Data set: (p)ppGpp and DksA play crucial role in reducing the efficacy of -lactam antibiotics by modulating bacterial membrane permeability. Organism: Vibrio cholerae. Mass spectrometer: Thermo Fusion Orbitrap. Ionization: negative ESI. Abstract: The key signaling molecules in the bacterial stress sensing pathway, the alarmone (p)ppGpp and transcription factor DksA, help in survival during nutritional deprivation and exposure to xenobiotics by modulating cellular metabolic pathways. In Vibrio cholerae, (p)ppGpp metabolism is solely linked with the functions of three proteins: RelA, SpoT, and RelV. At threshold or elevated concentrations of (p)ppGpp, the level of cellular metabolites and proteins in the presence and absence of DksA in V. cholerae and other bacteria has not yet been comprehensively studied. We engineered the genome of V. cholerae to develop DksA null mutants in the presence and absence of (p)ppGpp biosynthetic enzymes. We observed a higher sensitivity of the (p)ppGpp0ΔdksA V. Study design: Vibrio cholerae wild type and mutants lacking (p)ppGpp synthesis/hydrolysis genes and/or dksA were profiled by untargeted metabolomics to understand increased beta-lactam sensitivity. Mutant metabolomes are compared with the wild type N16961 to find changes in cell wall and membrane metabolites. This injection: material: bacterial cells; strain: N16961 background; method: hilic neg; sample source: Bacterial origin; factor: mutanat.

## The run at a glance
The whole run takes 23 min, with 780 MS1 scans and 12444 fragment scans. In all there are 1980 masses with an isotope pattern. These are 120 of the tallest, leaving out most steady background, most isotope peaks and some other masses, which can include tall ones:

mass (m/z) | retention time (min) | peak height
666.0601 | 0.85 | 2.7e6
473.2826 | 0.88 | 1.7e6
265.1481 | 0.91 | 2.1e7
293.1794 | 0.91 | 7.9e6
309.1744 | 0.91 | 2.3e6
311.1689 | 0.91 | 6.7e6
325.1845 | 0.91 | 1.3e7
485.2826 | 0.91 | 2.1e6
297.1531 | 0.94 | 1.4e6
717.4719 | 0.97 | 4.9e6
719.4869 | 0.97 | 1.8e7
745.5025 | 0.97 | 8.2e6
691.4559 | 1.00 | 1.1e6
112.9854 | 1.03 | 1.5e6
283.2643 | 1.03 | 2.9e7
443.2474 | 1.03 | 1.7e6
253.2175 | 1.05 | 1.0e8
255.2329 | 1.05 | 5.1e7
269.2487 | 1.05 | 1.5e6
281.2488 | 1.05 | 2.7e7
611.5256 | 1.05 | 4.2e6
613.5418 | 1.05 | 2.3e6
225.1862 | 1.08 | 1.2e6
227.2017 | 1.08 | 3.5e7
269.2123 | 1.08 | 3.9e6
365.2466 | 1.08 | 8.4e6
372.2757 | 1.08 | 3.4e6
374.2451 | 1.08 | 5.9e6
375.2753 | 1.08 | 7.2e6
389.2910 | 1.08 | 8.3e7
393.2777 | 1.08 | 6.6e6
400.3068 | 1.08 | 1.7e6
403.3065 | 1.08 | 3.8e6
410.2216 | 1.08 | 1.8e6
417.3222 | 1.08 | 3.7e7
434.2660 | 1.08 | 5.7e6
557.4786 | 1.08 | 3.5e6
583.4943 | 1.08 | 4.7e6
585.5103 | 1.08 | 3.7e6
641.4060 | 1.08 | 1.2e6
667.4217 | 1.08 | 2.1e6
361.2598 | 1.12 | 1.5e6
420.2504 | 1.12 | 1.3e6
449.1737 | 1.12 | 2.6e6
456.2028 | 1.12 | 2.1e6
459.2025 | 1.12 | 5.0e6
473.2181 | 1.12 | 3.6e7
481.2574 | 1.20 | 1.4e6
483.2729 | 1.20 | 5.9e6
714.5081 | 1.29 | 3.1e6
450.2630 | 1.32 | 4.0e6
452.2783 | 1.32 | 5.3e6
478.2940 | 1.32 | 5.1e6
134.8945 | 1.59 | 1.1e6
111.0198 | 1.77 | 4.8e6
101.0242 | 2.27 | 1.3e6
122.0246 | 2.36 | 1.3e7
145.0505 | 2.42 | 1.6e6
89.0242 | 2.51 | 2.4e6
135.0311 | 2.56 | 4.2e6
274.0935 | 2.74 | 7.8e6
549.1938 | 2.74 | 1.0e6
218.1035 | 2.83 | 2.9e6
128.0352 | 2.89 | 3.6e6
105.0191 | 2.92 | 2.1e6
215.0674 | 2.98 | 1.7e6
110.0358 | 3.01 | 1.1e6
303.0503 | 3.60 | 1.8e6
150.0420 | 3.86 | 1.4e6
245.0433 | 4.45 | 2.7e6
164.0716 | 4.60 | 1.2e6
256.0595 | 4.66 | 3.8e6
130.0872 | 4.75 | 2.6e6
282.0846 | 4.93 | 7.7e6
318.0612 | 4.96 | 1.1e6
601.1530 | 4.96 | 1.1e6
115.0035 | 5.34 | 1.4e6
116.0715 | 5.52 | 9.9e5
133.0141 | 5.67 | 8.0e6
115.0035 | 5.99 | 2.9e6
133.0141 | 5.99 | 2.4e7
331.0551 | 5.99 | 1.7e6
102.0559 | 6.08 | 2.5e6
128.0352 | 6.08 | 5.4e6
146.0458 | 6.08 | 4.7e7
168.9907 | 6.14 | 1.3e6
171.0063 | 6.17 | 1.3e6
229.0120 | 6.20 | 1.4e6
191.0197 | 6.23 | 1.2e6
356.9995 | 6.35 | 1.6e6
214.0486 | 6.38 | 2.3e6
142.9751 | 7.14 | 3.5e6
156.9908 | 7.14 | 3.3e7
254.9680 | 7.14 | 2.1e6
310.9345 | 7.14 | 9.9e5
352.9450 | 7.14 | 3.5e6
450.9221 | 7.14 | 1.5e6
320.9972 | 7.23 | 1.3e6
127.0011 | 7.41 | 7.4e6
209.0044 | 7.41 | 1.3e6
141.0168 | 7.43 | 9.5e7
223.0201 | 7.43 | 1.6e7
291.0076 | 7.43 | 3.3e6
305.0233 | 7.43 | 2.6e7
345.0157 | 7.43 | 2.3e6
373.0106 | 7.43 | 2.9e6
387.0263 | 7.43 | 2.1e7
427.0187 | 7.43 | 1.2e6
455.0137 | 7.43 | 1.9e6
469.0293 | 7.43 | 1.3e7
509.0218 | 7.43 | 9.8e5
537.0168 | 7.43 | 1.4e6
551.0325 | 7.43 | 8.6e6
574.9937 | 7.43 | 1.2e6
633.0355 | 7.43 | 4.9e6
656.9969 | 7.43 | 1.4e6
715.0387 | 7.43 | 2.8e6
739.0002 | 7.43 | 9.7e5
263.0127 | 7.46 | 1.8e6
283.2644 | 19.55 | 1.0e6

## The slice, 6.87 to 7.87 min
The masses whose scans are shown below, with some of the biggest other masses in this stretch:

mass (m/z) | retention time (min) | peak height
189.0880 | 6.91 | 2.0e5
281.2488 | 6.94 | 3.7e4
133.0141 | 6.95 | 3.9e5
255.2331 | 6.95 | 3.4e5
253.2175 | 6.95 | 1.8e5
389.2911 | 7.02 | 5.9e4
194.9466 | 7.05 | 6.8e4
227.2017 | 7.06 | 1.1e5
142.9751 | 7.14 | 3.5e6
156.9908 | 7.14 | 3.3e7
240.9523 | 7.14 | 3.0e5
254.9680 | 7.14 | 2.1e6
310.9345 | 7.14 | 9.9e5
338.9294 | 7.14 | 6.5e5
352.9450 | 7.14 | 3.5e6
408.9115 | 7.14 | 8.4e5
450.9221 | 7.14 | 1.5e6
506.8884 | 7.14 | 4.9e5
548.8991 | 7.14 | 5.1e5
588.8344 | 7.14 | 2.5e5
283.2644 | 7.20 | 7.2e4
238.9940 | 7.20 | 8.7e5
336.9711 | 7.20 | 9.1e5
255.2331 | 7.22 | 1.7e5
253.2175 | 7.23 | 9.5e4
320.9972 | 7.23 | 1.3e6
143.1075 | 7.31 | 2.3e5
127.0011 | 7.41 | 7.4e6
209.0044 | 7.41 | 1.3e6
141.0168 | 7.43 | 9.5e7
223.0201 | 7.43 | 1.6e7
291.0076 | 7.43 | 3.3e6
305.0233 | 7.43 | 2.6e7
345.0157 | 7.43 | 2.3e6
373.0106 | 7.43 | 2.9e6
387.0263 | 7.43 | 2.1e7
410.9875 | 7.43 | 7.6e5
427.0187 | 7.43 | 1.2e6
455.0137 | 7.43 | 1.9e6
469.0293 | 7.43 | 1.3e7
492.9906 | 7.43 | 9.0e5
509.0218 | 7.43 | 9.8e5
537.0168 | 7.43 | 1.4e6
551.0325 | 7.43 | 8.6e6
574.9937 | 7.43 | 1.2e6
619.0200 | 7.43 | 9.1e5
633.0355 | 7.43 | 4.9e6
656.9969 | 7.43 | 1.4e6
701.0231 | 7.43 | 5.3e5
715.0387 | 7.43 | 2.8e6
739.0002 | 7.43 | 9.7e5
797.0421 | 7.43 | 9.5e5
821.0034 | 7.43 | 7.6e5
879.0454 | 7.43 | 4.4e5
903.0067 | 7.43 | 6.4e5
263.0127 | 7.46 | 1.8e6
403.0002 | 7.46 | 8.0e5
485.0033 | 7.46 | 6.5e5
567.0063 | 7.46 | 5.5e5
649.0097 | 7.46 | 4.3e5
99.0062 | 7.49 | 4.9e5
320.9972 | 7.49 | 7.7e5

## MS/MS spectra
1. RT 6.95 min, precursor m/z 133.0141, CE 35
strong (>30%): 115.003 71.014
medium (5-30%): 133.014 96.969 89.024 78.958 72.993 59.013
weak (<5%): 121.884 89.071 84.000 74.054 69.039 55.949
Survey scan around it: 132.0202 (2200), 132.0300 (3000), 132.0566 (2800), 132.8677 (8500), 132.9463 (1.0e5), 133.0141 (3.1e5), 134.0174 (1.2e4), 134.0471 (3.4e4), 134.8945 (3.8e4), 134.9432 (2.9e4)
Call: Composition C4H5O5-; not identified further. Confidence 1.00.
Fragment ions:
m/z 59.013 C2H3O2- (C2H2O3 lost)
m/z 71.014 C3H3O2- (CH2O3 lost)
m/z 72.993 C2HO3- (C2H4O2 lost)
m/z 89.024 C3H5O3- (CO2 lost)
m/z 115.003 C4H3O4- (H2O lost)
m/z 133.014 C4H5O5- (precursor)

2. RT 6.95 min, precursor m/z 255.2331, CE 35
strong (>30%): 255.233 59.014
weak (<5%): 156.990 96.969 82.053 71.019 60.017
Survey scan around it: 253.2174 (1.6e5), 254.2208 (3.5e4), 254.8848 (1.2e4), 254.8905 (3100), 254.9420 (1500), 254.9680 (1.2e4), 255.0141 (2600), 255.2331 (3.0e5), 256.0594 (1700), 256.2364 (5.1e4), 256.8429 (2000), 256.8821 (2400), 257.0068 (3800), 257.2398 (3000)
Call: C16H31O2-; most likely C16H32O2 as [M-H]-. No structure assigned. Confidence 0.94. Class: Fatty Acyls.
Fragment ions:
m/z 59.014 C2H3O2- (C14H28 lost)
m/z 255.233 C16H31O2- (precursor)

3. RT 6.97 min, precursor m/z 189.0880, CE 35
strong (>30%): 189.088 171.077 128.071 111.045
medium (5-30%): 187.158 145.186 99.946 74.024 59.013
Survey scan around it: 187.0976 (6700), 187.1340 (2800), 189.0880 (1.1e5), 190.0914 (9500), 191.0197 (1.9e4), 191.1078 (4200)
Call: C7H13N2O4-; most likely C7H14N2O4 as [M-H]-. No structure assigned. Confidence 0.95.
Fragment ions:
m/z 59.013 C2H3O2- (C5H10N2O2 lost)
m/z 74.024 C2H4NO2- (C5H9NO2 lost)
m/z 111.045 C6H7O2- (CH6N2O2 lost)
m/z 128.071 C6H10NO2- (CH3NO2 lost)
m/z 171.077 C7H11N2O3- (H2O lost)
m/z 189.088 C7H13N2O4- (precursor)
Structure candidates for C7H14N2O4 [M-H]-, most likely first:
42% 2,6-diaminopimelic acid, NC(CCCC(N)C(=O)O)C(=O)O
19% 2,5-diamino-3-methylhexanedioic acid, CC(CC(N)C(=O)O)C(N)C(=O)O
7% 2,5-diaminoheptanedioic acid, NC(CCC(N)C(=O)O)CC(=O)O
3% 2,4-diaminoheptanedioic acid, NC(CCC(=O)O)CC(N)C(=O)O
29% none of these

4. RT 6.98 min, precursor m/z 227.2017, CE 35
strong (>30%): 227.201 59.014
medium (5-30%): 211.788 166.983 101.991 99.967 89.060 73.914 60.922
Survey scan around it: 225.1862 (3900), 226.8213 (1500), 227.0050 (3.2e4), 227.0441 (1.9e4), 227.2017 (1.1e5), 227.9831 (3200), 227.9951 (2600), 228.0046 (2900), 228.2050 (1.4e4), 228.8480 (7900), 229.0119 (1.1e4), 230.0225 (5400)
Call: Composition C14H27O2-; not identified further. Confidence 0.99.
Fragment ions:
m/z 59.014 C2H3O2- (C12H24 lost)
m/z 227.201 C14H27O2- (precursor)

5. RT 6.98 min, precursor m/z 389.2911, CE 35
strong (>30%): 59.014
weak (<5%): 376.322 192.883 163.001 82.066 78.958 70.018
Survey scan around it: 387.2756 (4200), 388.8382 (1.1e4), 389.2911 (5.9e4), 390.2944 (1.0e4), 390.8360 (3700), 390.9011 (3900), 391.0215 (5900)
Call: Composition C21H41O6-; not identified further. Confidence 0.92.
Fragment ions:
m/z 59.014 C2H3O2-

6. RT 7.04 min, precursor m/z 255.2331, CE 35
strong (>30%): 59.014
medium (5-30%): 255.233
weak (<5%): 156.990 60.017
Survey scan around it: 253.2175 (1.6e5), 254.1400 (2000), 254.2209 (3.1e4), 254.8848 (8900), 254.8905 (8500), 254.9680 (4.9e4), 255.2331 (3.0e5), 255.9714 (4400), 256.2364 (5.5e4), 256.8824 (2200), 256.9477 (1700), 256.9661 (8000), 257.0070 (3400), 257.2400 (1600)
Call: C16H31O2-; most likely C16H32O2 as [M-H]-. No structure assigned. Confidence 0.94.
Fragment ions:
m/z 59.014 C2H3O2- (C14H28 lost)
m/z 255.233 C16H31O2- (precursor)

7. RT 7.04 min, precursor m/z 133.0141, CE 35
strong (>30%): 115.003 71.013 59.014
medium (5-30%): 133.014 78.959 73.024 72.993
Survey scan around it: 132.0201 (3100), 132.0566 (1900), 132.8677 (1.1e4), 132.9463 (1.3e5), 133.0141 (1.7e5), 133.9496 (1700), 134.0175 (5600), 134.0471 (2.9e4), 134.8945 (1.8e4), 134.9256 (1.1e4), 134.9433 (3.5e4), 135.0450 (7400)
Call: Composition C4H5O5-; not identified further. Confidence 1.00.
Fragment ions:
m/z 59.014 C2H3O2- (C2H2O3 lost)
m/z 71.013 C3H3O2- (CH2O3 lost)
m/z 72.993 C2HO3- (C2H4O2 lost)
m/z 115.003 C4H3O4- (H2O lost)
m/z 133.014 C4H5O5- (precursor)

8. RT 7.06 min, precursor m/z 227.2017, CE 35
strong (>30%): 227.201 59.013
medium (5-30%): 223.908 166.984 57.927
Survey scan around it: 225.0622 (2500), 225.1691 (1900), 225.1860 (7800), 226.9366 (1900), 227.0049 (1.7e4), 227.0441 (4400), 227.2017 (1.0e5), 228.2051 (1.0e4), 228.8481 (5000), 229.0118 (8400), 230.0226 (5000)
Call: Composition C14H27O2-; not identified further. Confidence 1.00.
Fragment ions:
m/z 59.013 C2H3O2- (C12H24 lost)
m/z 227.201 C14H27O2- (precursor)

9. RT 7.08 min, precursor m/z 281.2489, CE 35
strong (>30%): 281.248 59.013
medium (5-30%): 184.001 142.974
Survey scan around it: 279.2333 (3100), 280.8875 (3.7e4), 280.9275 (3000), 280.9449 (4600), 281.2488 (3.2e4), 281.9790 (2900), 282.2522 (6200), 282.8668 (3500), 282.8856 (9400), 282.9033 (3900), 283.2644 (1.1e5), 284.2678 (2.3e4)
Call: Composition C18H33O2-; not identified further. Confidence 0.92.
Fragment ions:
m/z 59.013 C2H3O2-
m/z 281.248 C18H33O2- (precursor)
Structure candidates for C18H34O2 [M-H]-, most likely first:
9% 11E-Hexadecenyl acetate, CCCCC=CCCCCCCCCCCOC(C)=O
6% 7-Hexadecenyl acetate, CCCCCCCCC=CCCCCCCOC(C)=O
3% 9E-hexadecenyl acetate, CCCCCCC=CCCCCCCCCOC(C)=O
82% none of these

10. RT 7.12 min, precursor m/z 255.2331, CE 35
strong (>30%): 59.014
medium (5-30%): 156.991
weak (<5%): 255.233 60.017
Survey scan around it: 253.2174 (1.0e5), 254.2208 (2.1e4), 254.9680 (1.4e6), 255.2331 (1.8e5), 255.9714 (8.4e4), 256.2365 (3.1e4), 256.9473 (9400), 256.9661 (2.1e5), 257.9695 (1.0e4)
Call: C16H31O2-; most likely C16H32O2 as [M-H]-. No structure assigned. Confidence 0.94.
Fragment ions:
m/z 59.014 C2H3O2- (C14H28 lost)
m/z 255.233 C16H31O2- (precursor)

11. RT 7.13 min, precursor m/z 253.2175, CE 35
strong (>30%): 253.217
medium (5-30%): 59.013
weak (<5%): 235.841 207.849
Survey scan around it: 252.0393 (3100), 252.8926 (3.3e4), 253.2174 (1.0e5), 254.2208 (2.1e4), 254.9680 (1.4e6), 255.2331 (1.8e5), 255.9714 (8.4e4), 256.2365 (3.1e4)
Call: C16H29O2-; most likely C16H30O2 as [M-H]-. No structure assigned. Confidence 0.73.
Fragment ions:
m/z 59.013 C2H3O2- (C14H26 lost)
m/z 253.217 C16H29O2- (precursor)
Structure candidates for C16H30O2 [M-H]-, most likely first:
25% 11Z-Tetradecenyl acetate, CCC=CCCCCCCCCCCOC(C)=O
4% 12-methyltridec-11-enyl acetate, CC(=O)OCCCCCCCCCCC=C(C)C
3% 7Z-Tetradecenyl acetate, CCCCCCC=CCCCCCCOC(C)=O
68% none of these

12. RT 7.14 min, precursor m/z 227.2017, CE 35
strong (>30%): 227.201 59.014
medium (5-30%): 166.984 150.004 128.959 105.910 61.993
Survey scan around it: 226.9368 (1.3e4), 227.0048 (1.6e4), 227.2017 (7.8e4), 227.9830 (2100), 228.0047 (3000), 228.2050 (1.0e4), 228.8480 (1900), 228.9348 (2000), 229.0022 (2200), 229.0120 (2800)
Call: Composition C14H27O2-; not identified further. Confidence 1.00. Class: Fatty Acyls.
Fragment ions:
m/z 59.014 C2H3O2- (C12H24 lost)
m/z 227.201 C14H27O2- (precursor)

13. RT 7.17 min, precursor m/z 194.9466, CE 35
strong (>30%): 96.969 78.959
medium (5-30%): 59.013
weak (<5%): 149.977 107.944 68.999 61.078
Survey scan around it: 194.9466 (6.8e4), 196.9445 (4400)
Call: Likely salt cluster ion: C2H5O6PK-. Confidence 0.93.

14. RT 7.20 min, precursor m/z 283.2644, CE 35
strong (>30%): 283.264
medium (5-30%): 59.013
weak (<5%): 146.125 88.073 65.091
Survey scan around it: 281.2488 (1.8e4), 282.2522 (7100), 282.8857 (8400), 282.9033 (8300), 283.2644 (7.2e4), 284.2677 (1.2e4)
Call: Composition C18H35O2-; not identified further. Confidence 1.00.
Fragment ions:
m/z 59.013 C2H3O2-
m/z 283.264 C18H35O2- (precursor)
Structure candidates for C18H36O2 [M-H]-, most likely first:
25% Palmityl acetate, CCCCCCCCCCCCCCCCOC(C)=O
75% none of these

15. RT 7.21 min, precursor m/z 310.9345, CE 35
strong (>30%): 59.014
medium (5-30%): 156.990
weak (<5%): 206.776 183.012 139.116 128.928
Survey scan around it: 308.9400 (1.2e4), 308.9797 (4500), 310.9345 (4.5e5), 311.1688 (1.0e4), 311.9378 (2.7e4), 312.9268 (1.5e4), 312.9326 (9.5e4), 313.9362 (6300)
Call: Likely salt cluster ion: C4H10O9PK2-. Confidence 0.96.

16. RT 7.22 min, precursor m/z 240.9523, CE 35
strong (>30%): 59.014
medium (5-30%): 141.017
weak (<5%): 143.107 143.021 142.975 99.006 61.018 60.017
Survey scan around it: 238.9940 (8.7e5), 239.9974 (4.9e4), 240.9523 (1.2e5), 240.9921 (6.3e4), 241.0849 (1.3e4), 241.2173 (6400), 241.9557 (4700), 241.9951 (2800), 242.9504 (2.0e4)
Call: Likely salt cluster ion: C5H7O6K2-. Confidence 0.97.

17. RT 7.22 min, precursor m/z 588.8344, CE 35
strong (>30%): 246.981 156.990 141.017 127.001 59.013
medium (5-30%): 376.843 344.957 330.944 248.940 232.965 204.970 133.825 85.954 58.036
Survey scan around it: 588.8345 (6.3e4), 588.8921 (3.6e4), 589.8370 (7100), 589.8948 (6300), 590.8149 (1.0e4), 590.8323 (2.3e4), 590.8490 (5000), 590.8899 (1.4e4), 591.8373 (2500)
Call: Likely salt cluster ion: C8H9O16ClNa5K2-. Confidence 0.72.

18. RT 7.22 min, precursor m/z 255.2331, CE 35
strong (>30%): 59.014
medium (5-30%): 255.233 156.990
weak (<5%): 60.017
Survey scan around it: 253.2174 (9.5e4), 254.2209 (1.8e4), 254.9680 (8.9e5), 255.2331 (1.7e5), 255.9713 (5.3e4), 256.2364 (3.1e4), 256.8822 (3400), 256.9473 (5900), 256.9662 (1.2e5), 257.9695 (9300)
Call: C16H31O2-; most likely C16H32O2 as [M-H]-. No structure assigned. Confidence 0.94. Class: Fatty Acyls.
Fragment ions:
m/z 59.014 C2H3O2- (C14H28 lost)
m/z 255.233 C16H31O2- (precursor)

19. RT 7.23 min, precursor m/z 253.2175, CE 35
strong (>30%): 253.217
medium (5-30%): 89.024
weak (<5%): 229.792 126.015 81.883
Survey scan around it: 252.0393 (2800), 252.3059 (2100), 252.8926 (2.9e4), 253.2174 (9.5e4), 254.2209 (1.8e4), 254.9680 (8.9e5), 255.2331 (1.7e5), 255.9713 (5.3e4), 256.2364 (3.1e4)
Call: Tentative composition C16H29O2-.

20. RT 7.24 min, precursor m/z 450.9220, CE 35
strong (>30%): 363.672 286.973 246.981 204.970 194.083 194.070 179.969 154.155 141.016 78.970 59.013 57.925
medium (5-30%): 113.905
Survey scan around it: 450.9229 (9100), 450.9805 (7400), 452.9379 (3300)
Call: Likely inorganic or metal-containing ion. Confidence 0.80.

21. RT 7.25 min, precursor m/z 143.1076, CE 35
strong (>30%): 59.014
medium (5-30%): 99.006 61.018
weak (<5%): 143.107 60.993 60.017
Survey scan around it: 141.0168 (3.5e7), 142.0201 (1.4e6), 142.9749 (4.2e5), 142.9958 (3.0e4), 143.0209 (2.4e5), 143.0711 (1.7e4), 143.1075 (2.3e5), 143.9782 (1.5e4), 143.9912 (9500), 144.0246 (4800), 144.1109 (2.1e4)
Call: C8H15O2-; most likely C8H16O2 as [M-H]-. No structure assigned. Confidence 0.91.
Fragment ions:
m/z 59.014 C2H3O2- (C6H12 lost)
m/z 143.107 C8H15O2- (precursor)
Structure candidates for C8H16O2 [M-H]-, most likely first:
26% Hexyl acetate, CCCCCCOC(C)=O
74% none of these

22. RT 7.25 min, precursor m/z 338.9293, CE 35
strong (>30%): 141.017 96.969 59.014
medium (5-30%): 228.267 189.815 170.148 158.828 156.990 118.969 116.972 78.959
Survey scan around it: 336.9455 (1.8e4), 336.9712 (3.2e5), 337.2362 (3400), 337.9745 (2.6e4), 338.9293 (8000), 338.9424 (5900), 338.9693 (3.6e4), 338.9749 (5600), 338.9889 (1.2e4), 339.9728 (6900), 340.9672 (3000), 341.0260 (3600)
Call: Likely salt cluster ion: C5H10O10PK2-. Confidence 0.94. The spectrum may be mixed.

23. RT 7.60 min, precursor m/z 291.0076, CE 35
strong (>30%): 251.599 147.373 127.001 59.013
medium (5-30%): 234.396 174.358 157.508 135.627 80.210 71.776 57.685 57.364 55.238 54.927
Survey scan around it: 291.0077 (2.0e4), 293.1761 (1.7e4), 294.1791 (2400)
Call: Tentative composition C7H14Cl2N2O4P-. Much of the strong signal is not assigned to this ion.

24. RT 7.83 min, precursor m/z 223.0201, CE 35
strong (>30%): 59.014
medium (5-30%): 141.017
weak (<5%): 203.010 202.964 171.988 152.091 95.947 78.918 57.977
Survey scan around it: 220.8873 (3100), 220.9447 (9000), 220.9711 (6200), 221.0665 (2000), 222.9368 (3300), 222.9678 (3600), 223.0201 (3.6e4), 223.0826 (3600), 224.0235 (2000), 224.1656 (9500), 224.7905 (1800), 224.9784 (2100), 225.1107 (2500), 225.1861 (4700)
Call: Likely salt cluster ion: C6H9O6Na2-. Confidence 0.97.

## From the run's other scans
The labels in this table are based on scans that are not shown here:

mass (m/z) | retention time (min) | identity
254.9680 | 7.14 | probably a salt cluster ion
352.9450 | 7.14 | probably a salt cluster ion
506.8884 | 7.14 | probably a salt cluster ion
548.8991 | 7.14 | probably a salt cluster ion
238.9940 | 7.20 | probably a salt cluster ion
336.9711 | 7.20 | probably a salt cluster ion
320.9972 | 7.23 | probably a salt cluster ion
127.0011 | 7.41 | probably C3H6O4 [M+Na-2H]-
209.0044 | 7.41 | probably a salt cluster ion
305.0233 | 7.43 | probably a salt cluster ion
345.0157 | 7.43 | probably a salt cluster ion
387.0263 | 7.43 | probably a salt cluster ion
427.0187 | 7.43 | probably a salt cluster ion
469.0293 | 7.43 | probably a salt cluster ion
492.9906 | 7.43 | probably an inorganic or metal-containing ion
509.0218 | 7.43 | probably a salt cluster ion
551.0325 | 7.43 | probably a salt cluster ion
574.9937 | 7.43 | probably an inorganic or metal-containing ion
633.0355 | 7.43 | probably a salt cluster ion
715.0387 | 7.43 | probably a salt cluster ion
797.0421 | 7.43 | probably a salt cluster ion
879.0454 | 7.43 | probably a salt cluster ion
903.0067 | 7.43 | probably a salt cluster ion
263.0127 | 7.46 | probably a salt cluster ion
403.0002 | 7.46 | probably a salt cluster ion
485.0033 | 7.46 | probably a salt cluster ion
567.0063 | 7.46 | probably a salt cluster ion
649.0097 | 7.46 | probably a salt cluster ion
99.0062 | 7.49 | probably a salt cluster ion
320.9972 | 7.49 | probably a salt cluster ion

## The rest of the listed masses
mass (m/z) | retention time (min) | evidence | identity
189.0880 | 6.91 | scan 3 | probably C7H14N2O4 [M-H]-
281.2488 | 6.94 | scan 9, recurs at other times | C18H33O2- (perhaps background, or a peak's tail)
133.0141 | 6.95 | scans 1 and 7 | C4H5O5-
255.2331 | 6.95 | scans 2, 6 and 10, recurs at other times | probably C16H32O2 [M-H]- (perhaps background, or a peak's tail)
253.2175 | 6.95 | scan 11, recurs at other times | probably C16H30O2 [M-H]- (perhaps background, or a peak's tail)
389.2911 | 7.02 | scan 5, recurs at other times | C21H41O6- (perhaps background, or a peak's tail)
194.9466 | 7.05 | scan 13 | probably a salt cluster ion
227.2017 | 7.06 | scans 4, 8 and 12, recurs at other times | C14H27O2- (perhaps background, or a peak's tail)
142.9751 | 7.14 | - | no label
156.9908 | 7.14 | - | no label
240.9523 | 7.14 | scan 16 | probably a salt cluster ion
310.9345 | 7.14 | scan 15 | probably a salt cluster ion
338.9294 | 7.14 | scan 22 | probably a salt cluster ion
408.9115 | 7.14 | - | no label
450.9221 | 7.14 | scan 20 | probably an inorganic or metal-containing ion
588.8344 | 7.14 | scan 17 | probably a salt cluster ion
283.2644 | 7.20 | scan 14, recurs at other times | C18H35O2- (perhaps background, or a peak's tail)
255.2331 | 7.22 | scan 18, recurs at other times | probably C16H32O2 [M-H]- (perhaps background, or a peak's tail)
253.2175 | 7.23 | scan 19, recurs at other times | tentatively C16H29O2- (perhaps background, or a peak's tail)
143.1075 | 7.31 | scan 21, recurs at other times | probably C8H16O2 [M-H]- (perhaps background, or a peak's tail)
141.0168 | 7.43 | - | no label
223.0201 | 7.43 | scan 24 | probably a salt cluster ion
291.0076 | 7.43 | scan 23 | tentatively C7H14Cl2N2O4P- (the spectrum may be mixed)
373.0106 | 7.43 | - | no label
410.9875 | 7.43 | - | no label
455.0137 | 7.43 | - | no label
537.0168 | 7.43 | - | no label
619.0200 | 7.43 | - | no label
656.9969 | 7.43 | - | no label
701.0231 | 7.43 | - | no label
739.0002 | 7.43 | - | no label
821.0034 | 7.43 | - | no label